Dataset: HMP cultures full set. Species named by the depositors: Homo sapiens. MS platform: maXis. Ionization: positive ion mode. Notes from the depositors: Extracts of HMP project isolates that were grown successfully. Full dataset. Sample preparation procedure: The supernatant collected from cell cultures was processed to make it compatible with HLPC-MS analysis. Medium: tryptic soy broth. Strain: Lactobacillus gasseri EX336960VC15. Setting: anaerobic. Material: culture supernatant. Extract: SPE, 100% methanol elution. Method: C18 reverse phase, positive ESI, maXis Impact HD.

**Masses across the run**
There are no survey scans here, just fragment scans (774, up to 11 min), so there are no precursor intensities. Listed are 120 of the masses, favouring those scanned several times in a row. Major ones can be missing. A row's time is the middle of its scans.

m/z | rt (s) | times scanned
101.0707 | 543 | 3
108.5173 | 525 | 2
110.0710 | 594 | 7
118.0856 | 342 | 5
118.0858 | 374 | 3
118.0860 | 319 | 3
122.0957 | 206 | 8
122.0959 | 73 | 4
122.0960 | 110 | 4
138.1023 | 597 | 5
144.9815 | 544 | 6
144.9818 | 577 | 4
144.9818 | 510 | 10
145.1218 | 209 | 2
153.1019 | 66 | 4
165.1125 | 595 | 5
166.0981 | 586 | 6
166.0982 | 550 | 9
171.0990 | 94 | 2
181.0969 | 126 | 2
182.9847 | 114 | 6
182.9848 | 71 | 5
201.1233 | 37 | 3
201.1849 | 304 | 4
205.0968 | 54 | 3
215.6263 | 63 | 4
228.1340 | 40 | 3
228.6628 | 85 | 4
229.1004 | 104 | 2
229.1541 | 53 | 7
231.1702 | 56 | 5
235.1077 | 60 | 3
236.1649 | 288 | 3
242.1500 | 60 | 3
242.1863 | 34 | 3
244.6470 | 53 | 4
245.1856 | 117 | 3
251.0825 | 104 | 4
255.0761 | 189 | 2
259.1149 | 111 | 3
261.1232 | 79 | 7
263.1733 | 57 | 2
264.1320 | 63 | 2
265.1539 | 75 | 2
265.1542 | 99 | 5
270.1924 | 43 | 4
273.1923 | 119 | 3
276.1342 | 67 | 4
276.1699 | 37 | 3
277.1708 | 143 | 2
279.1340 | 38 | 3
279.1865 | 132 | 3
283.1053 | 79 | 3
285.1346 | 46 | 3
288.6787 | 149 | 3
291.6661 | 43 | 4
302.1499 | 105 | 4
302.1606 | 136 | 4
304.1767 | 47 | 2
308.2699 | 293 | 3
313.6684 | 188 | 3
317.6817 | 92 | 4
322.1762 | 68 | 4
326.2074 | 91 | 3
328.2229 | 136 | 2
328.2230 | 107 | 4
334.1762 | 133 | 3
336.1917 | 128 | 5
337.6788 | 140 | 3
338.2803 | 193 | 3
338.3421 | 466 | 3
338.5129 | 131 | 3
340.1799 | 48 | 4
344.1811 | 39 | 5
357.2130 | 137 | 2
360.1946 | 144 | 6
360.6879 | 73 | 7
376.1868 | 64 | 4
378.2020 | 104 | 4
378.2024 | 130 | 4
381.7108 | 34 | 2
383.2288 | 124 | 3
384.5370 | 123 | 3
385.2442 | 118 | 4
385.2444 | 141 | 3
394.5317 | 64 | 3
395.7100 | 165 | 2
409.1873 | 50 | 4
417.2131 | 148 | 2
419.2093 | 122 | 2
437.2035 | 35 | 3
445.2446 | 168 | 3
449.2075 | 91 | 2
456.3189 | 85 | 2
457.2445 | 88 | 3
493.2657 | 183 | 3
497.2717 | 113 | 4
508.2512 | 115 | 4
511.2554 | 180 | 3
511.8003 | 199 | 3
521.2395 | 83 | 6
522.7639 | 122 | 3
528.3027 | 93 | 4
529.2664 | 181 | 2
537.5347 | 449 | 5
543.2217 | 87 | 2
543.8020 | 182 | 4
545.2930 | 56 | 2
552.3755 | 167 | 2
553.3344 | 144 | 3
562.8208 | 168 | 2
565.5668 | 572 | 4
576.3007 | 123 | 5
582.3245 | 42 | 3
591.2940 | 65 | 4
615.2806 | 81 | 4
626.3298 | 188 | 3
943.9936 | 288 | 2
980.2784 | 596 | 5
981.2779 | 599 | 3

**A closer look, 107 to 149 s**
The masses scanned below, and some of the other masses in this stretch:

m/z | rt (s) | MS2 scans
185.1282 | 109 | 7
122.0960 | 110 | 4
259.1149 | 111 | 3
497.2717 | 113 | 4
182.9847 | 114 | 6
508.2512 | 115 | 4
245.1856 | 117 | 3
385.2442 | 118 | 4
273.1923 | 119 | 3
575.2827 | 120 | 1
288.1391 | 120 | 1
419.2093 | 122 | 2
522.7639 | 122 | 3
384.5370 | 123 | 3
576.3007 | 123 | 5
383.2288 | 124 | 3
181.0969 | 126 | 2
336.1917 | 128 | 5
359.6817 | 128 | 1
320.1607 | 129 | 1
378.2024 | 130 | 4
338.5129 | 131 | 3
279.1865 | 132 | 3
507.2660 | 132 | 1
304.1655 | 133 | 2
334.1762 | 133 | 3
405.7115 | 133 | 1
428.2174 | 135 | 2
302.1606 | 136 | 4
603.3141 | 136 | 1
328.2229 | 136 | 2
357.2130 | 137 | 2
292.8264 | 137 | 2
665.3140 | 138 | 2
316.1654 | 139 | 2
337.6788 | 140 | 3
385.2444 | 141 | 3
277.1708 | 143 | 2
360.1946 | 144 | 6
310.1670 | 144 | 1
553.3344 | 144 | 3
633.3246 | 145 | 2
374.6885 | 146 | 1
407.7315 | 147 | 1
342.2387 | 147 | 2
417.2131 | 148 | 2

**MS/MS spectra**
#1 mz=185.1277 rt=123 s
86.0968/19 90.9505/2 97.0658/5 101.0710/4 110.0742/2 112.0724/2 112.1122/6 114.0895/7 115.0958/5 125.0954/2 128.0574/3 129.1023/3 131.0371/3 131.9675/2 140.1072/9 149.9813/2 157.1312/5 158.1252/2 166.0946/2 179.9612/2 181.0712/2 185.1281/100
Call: Likely formula C9H16N2O2 ([M+H]+, ion C9H17N2O2+).

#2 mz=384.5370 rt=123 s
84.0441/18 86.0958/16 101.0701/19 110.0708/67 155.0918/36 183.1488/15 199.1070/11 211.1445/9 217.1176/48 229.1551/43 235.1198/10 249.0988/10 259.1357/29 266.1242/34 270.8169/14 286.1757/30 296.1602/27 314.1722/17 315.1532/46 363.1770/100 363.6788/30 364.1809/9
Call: Small ions: 101.0701 C4H9N2O+, 86.0958 C5H12N+, 84.0441 C4H6NO+.

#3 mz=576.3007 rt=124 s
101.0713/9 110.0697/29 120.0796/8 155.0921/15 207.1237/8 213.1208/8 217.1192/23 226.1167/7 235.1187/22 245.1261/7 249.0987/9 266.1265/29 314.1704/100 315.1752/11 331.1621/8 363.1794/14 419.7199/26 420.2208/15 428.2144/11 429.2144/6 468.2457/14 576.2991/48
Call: Likely formula C28H41N5O8 ([M+H]+, ion C28H42N5O8+). A better scan would help confirm this.
Annotated peaks:
  576.2991: C28H42N5O8+ precursor
  420.2208: C20H30N5O5+ (loss of C8H12O3)
  363.1794: C20H27O6+
  314.1704: C14H24N3O5+
  266.1265: C16H16N3O+
  226.1167: C10H16N3O3+
  217.1192: C9H17N2O4+
  155.0921: C6H11N4O+
  120.0796: C8H10N+
  110.0697: C5H8N3+
  101.0713: C4H9N2O+

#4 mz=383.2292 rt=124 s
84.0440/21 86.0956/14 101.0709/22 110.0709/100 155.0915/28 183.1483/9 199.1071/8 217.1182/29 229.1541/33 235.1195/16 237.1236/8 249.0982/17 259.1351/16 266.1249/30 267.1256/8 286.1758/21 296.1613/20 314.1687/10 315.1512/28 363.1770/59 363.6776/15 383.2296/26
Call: Likely formula C18H30N4O5 ([M+H]+, ion C18H31N4O5+). Likely class: Polypeptides. A better scan would help confirm this.
Candidates for C18H30N4O5 [M+H]+, with the chance of each:
  CC(C)CC(NC(=O)C1CCCN1C(=O)CNC(=O)C1CCCN1)C(=O)O (in silico) (0.07)
  CCC(C)C(NC(=O)C1CCCN1C(=O)CNC(=O)C1CCCN1)C(=O)O (in silico) (0.07)
  something else (0.86)
Annotated peaks:
  383.2296: C18H31N4O5+ precursor
  314.1687: C14H24N3O5+ (loss of C4H7N)
  286.1758: C13H24N3O4+ (loss of C5H7NO)
  266.1249: C13H18N2O4+•
  249.0982: C13H15NO4+•
  237.1236: C12H17N2O3+ (loss of C6H14N2O2)
  229.1541: C11H21N2O3+ (loss of C7H10N2O2)
  217.1182: C9H17N2O4+ (loss of C9H14N2O)
  199.1071: C9H15N2O3+ (loss of C9H16N2O2)
  183.1483: C10H19N2O+
  155.0915: C6H11N4O+
  110.0709: C5H8N3+
  101.0709: C4H9N2O+
  86.0956: C5H12N+
  84.0440: C4H6NO+

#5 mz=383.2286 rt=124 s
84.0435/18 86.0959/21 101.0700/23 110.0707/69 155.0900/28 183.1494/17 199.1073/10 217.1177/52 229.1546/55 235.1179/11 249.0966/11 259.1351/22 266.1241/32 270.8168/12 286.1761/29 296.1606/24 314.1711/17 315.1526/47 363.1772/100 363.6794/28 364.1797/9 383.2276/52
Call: Likely formula C18H30N4O5 ([M+H]+, ion C18H31N4O5+). Likely class: Polypeptides. A better scan would help confirm this.
Candidates for C18H30N4O5 [M+H]+, with the chance of each:
  CC(C)CC(NC(=O)C1CCCN1C(=O)CNC(=O)C1CCCN1)C(=O)O (in silico) (0.07)
  CCC(C)C(NC(=O)C1CCCN1C(=O)CNC(=O)C1CCCN1)C(=O)O (in silico) (0.07)
  something else (0.86)
Annotated peaks:
  383.2276: C18H31N4O5+ precursor
  314.1711: C14H24N3O5+ (loss of C4H7N)
  296.1606: C14H22N3O4+ (loss of C4H9NO)
  286.1761: C13H24N3O4+ (loss of C5H7NO)
  266.1241: C13H18N2O4+•
  235.1179: C11H15N4O2+ (loss of C7H16O3)
  229.1546: C11H21N2O3+ (loss of C7H10N2O2)
  217.1177: C9H17N2O4+ (loss of C9H14N2O)
  199.1073: C9H15N2O3+ (loss of C9H16N2O2)
  183.1494: C10H19N2O+
  110.0707: C5H8N3+
  101.0700: C4H9N2O+
  86.0959: C5H12N+
  84.0435: C4H6NO+

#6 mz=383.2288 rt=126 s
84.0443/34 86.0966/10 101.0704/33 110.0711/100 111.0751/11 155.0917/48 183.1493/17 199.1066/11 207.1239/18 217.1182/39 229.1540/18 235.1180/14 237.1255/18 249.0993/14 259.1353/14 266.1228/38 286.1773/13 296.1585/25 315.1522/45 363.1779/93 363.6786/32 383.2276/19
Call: Likely formula C18H30N4O5 ([M+H]+, ion C18H31N4O5+). Likely class: Polypeptides. A better scan would help confirm this.
Candidates for C18H30N4O5 [M+H]+, with the chance of each:
  CC(C)CC(NC(=O)C1CCCN1C(=O)CNC(=O)C1CCCN1)C(=O)O (in silico) (0.07)
  CCC(C)C(NC(=O)C1CCCN1C(=O)CNC(=O)C1CCCN1)C(=O)O (in silico) (0.07)
  something else (0.86)
Annotated peaks:
  383.2276: C18H31N4O5+ precursor
  296.1585: C14H22N3O4+ (loss of C4H9NO)
  249.0993: C13H15NO4+•
  235.1180: C11H15N4O2+ (loss of C7H16O3)
  229.1540: C11H21N2O3+ (loss of C7H10N2O2)
  217.1182: C9H17N2O4+ (loss of C9H14N2O)
  207.1239: C10H15N4O+ (loss of C8H16O4)
  199.1066: C9H15N2O3+ (loss of C9H16N2O2)
  183.1493: C10H19N2O+
  155.0917: C6H11N4O+
  110.0711: C5H8N3+
  101.0704: C4H9N2O+
  86.0966: C5H12N+
  84.0443: C4H6NO+

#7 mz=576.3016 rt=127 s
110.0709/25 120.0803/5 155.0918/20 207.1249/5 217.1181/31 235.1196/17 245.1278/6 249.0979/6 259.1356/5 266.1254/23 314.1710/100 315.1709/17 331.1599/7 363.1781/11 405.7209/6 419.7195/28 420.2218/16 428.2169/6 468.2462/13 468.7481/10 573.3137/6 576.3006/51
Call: Tentative composition C28H42N5O8+. A better scan would help confirm this.
Annotated peaks:
  576.3006: C28H42N5O8+ precursor
  428.2169: C23H30N3O5+ (loss of C5H12N2O3)
  420.2218: C20H30N5O5+ (loss of C8H12O3)
  363.1781: C20H27O6+
  331.1599: C13H23N4O6+
  314.1710: C14H24N3O5+
  245.1278: C14H17N2O2+
  217.1181: C9H17N2O4+
  155.0918: C6H11N4O+
  120.0803: C8H10N+
  110.0709: C5H8N3+

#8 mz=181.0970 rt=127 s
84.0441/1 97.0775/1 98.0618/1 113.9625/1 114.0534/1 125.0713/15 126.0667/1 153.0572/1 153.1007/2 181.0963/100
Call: Ion formula C9H13N2O2+; adduct and structure open. A better scan would help confirm this.
Annotated peaks:
  181.0963: C9H13N2O2+ precursor
  153.1007: C8H13N2O+ (loss of CO)
  125.0713: C6H9N2O+ (loss of C3H4O)
  114.0534: C5H8NO2+ (loss of C4H5N)
  84.0441: C4H6NO+ (loss of C5H7NO)

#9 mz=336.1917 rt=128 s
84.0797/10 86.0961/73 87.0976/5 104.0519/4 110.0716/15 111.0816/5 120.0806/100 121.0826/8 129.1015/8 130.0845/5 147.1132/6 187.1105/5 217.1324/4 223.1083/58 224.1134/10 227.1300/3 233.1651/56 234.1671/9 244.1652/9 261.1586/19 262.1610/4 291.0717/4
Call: Tentatively Leu-Phe-Gly, CC(C)CC(N)C(=O)NC(Cc1ccccc1)C(=O)NCC(=O)O or a related isomer (C17H25N3O4, [M+H]+). Likely class: Polypeptides.
Candidates for C17H25N3O4 [M+H]+, with the chance of each:
  Leu-Phe-Gly, CC(C)CC(N)C(=O)NC(Cc1ccccc1)C(=O)NCC(=O)O (0.38)
  Ile-Phe-Gly, CCC(C)C(N)C(=O)NC(Cc1ccccc1)C(=O)NCC(=O)O (0.07)
  something else (0.55)
Annotated peaks:
  261.1586: C15H21N2O2+ (loss of C2H5NO2)
  244.1652: C11H22N3O3+ (loss of C6H4O)
  233.1651: C14H21N2O+ (loss of C3H5NO3)
  223.1083: C11H15N2O3+ (loss of C6H11NO)
  187.1105: C13H15O+ (loss of C4H11N3O3)
  147.1132: C6H15N2O2+ (loss of C11H11NO2)
  129.1015: C6H13N2O+
  120.0806: C8H10N+
  110.0716: C5H8N3+
  86.0961: C5H12N+
  84.0797: C5H10N+

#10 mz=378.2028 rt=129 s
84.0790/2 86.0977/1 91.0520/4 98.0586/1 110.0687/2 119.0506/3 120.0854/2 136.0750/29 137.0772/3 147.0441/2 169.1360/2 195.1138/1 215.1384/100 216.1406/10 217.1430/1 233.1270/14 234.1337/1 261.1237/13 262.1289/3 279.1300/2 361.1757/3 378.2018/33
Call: Likely Tyr-Pro-Val, CC(C)C(NC(=O)C1CCCN1C(=O)C(N)Cc1ccc(O)cc1)C(=O)O or a close isomer (C19H27N3O5, [M+H]+). Likely class: Carboxylic acids and derivatives.
Annotated peaks:
  378.2018: C19H28N3O5+ precursor
  261.1237: C14H17N2O3+ (loss of C5H11NO2)
  233.1270: C13H17N2O2+ (loss of C6H11NO3)
  215.1384: C10H19N2O3+ (loss of C9H9NO2)
  136.0750: C8H10NO+

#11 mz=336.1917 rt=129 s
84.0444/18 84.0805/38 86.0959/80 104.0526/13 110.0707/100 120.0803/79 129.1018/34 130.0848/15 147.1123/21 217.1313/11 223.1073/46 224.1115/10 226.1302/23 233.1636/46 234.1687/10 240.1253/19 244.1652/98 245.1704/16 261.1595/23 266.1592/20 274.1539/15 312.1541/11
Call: Tentatively Leu-Phe-Gly, CC(C)CC(N)C(=O)NC(Cc1ccccc1)C(=O)NCC(=O)O or a related isomer (C17H25N3O4, [M+H]+). Likely class: Polypeptides. A better scan would help confirm this.
Candidates for C17H25N3O4 [M+H]+, with the chance of each:
  Leu-Phe-Gly, CC(C)CC(N)C(=O)NC(Cc1ccccc1)C(=O)NCC(=O)O (0.34)
  Ile-Phe-Gly, CCC(C)C(N)C(=O)NC(Cc1ccccc1)C(=O)NCC(=O)O (0.06)
  something else (0.60)
Annotated peaks:
  274.1539: C15H20N3O2+ (loss of C2H6O2)
  261.1595: C15H21N2O2+ (loss of C2H5NO2)
  244.1652: C11H22N3O3+ (loss of C6H4O)
  240.1253: C15H16N2O+•
  233.1636: C14H21N2O+ (loss of C3H5NO3)
  226.1302: C11H18N2O3+•
  223.1073: C11H15N2O3+ (loss of C6H11NO)
  217.1313: C13H17N2O+ (loss of C4H9NO3)
  147.1123: C6H15N2O2+ (loss of C11H11NO2)
  130.0848: C6H12NO2+
  129.1018: C6H13N2O+
  120.0803: C8H10N+
  110.0707: C5H8N3+
  86.0959: C5H12N+
  84.0805: C5H10N+
  84.0444: C4H6NO+

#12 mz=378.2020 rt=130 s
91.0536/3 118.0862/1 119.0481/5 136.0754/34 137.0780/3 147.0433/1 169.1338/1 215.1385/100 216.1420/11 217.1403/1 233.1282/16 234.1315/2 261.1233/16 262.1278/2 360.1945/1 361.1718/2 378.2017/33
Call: Likely Tyr-Pro-Val, CC(C)C(NC(=O)C1CCCN1C(=O)C(N)Cc1ccc(O)cc1)C(=O)O or a close isomer (C19H27N3O5, [M+H]+).
Annotated peaks:
  378.2017: C19H28N3O5+ precursor
  261.1233: C14H17N2O3+ (loss of C5H11NO2)
  233.1282: C13H17N2O2+ (loss of C6H11NO3)
  215.1385: C10H19N2O3+ (loss of C9H9NO2)
  136.0754: C8H10NO+
  119.0481: C8H7O+

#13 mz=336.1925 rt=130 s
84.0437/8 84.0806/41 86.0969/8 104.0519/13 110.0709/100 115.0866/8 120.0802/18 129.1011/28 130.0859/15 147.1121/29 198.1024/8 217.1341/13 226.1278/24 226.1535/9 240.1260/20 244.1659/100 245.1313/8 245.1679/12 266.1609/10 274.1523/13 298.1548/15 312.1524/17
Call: Tentatively Leu-Phe-Gly, CC(C)CC(N)C(=O)NC(Cc1ccccc1)C(=O)NCC(=O)O or a related isomer (C17H25N3O4, [M+H]+). Likely class: Polypeptides. A better scan would help confirm this.
Candidates for C17H25N3O4 [M+H]+, with the chance of each:
  Leu-Phe-Gly, CC(C)CC(N)C(=O)NC(Cc1ccccc1)C(=O)NCC(=O)O (0.34)
  Ile-Phe-Gly, CCC(C)C(N)C(=O)NC(Cc1ccccc1)C(=O)NCC(=O)O (0.06)
  something else (0.60)
Annotated peaks:
  274.1523: C15H20N3O2+ (loss of C2H6O2)
  266.1609: C14H22N2O3+•
  244.1659: C11H22N3O3+ (loss of C6H4O)
  240.1260: C15H16N2O+•
  226.1535: C11H20N3O2+ (loss of C6H6O2)
  217.1341: C13H17N2O+ (loss of C4H9NO3)
  147.1121: C6H15N2O2+ (loss of C11H11NO2)
  130.0859: C6H12NO2+
  129.1011: C6H13N2O+
  120.0802: C8H10N+
  115.0866: C5H11N2O+
  110.0709: C5H8N3+
  86.0969: C5H12N+
  84.0806: C5H10N+
  84.0437: C4H6NO+

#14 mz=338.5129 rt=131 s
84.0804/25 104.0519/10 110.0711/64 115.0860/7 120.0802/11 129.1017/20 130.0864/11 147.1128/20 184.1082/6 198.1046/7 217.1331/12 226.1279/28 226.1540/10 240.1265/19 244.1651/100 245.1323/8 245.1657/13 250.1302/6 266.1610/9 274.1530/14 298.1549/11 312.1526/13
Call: Small ions: 120.0802 C8H10N+, 115.0860 C5H11N2O+, 84.0804 C5H10N+.

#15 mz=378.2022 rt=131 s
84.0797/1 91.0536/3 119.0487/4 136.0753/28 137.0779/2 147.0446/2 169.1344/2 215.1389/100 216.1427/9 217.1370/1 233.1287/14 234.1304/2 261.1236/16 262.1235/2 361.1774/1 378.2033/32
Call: Likely Tyr-Pro-Val, CC(C)C(NC(=O)C1CCCN1C(=O)C(N)Cc1ccc(O)cc1)C(=O)O or a close isomer (C19H27N3O5, [M+H]+). Likely class: Carboxylic acids and derivatives.
Annotated peaks:
  378.2033: C19H28N3O5+ precursor
  261.1236: C14H17N2O3+ (loss of C5H11NO2)
  233.1287: C13H17N2O2+ (loss of C6H11NO3)
  215.1389: C10H19N2O3+ (loss of C9H9NO2)
  136.0753: C8H10NO+

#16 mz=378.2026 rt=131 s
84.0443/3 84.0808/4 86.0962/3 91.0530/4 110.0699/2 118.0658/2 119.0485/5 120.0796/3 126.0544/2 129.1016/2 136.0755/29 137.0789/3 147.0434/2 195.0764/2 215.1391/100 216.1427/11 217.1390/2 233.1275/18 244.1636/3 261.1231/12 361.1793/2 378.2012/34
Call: Likely Tyr-Pro-Val, CC(C)C(NC(=O)C1CCCN1C(=O)C(N)Cc1ccc(O)cc1)C(=O)O or a close isomer (C19H27N3O5, [M+H]+).
Annotated peaks:
  378.2012: C19H28N3O5+ precursor
  261.1231: C14H17N2O3+ (loss of C5H11NO2)
  233.1275: C13H17N2O2+ (loss of C6H11NO3)
  215.1391: C10H19N2O3+ (loss of C9H9NO2)
  136.0755: C8H10NO+
  119.0485: C8H7O+
  91.0530: C7H7+

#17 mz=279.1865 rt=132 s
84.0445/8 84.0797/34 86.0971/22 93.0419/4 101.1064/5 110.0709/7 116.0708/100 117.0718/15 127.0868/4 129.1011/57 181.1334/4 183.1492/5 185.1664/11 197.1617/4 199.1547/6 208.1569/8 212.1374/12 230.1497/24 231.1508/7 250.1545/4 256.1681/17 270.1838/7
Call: Tentative composition C19H23N2+. A better scan would help confirm this. Some main peaks are unassigned, so the spectrum may be mixed.

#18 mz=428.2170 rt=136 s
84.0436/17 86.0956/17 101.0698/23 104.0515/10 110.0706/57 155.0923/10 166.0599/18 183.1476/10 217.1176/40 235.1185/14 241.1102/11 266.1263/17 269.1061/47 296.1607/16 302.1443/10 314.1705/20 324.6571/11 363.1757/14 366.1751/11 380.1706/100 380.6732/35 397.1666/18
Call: Small ions: 101.0698 C4H9N2O+, 86.0956 C5H12N+.

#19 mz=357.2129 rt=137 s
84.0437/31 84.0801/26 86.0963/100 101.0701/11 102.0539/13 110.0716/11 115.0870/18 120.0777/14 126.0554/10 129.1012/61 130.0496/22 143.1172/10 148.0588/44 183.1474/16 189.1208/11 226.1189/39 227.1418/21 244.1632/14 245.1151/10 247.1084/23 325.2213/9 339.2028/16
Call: Tentative composition C16H29N4O5+.
Annotated peaks:
  339.2028: C16H27N4O4+ (loss of H2O)
  247.1084: C13H15N2O3+
  244.1632: C11H22N3O3+ (loss of C5H7NO2)
  227.1418: C14H17N3+•
  226.1189: C10H16N3O3+ (loss of C6H13NO2)
  183.1474: C10H19N2O+ (loss of C6H10N2O4)
  143.1172: C7H15N2O+
  130.0496: C5H8NO3+
  129.1012: C6H13N2O+
  126.0554: C6H8NO2+
  115.0870: C5H11N2O+
  110.0716: C5H8N3+
  102.0539: C4H8NO2+
  101.0701: C4H9N2O+
  86.0963: C5H12N+
  84.0801: C5H10N+
  84.0437: C4H6NO+

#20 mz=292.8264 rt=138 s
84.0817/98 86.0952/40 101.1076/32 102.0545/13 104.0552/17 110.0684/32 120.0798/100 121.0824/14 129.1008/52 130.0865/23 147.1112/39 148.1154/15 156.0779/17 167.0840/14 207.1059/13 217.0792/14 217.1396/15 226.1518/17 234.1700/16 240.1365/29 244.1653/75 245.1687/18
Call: Small ions: 86.0952 C5H12N+, 84.0817 C5H10N+.

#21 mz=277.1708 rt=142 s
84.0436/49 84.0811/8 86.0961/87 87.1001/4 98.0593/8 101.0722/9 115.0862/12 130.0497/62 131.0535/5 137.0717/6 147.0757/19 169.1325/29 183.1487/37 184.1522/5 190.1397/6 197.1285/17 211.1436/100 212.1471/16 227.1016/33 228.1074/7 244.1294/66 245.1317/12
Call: Small ions: 115.0862 C5H11N2O+, 86.0961 C5H12N+, 84.0811 C5H10N+.

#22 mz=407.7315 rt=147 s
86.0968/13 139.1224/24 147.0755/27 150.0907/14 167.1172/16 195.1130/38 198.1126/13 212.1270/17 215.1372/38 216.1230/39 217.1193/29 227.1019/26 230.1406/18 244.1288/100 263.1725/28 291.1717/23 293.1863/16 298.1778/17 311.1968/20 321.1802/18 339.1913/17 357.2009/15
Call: Small ions: 147.0755 C5H11N2O3+, 139.1224 C8H15N2+, 86.0968 C5H12N+.

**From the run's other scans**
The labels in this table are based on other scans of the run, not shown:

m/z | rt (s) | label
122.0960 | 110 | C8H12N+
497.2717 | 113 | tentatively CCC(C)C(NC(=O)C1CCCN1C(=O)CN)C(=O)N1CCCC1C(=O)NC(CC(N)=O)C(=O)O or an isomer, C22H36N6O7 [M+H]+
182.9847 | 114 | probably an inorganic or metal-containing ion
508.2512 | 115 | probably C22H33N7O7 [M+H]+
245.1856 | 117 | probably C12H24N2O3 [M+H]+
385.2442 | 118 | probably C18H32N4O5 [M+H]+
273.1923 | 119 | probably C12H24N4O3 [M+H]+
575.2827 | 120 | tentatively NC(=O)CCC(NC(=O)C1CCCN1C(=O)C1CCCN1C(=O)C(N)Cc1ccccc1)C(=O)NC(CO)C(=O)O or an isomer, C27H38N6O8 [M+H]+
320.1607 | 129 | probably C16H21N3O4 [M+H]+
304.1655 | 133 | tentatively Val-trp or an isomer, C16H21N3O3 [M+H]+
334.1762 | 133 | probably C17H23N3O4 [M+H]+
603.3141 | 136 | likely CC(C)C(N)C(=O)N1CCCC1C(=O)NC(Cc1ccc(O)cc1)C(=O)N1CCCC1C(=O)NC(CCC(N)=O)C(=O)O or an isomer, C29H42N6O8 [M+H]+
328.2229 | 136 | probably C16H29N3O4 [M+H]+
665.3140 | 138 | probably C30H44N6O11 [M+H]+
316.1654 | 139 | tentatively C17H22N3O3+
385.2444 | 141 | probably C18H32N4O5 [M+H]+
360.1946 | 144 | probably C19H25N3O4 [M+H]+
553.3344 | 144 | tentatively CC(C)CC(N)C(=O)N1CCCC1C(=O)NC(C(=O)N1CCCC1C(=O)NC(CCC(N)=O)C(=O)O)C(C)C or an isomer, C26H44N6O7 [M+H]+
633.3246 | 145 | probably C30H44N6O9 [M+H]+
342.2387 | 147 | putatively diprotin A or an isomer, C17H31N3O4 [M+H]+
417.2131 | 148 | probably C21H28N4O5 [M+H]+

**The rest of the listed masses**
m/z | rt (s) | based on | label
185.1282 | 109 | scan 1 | probably C9H16N2O2 [M+H]+
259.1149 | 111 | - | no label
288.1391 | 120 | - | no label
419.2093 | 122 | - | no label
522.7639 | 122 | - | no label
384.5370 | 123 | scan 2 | no label
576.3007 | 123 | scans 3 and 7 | probably C28H41N5O8 [M+H]+
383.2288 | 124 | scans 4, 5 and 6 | probably C18H30N4O5 [M+H]+
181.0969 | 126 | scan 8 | probably C9H13N2O2+
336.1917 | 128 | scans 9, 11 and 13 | tentatively Leu-Phe-Gly or an isomer, C17H25N3O4 [M+H]+
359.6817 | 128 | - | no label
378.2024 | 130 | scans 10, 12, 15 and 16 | likely Tyr-Pro-Val or an isomer, C19H27N3O5 [M+H]+
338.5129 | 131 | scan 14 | no label
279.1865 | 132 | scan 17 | tentatively C19H23N2+ (the spectrum may be mixed)
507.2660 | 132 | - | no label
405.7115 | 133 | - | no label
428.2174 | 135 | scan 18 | no label
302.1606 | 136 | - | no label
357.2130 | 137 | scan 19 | tentatively C16H29N4O5+
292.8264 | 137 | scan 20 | no label
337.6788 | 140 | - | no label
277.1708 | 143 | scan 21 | no label
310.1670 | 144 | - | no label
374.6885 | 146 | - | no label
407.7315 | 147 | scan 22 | no label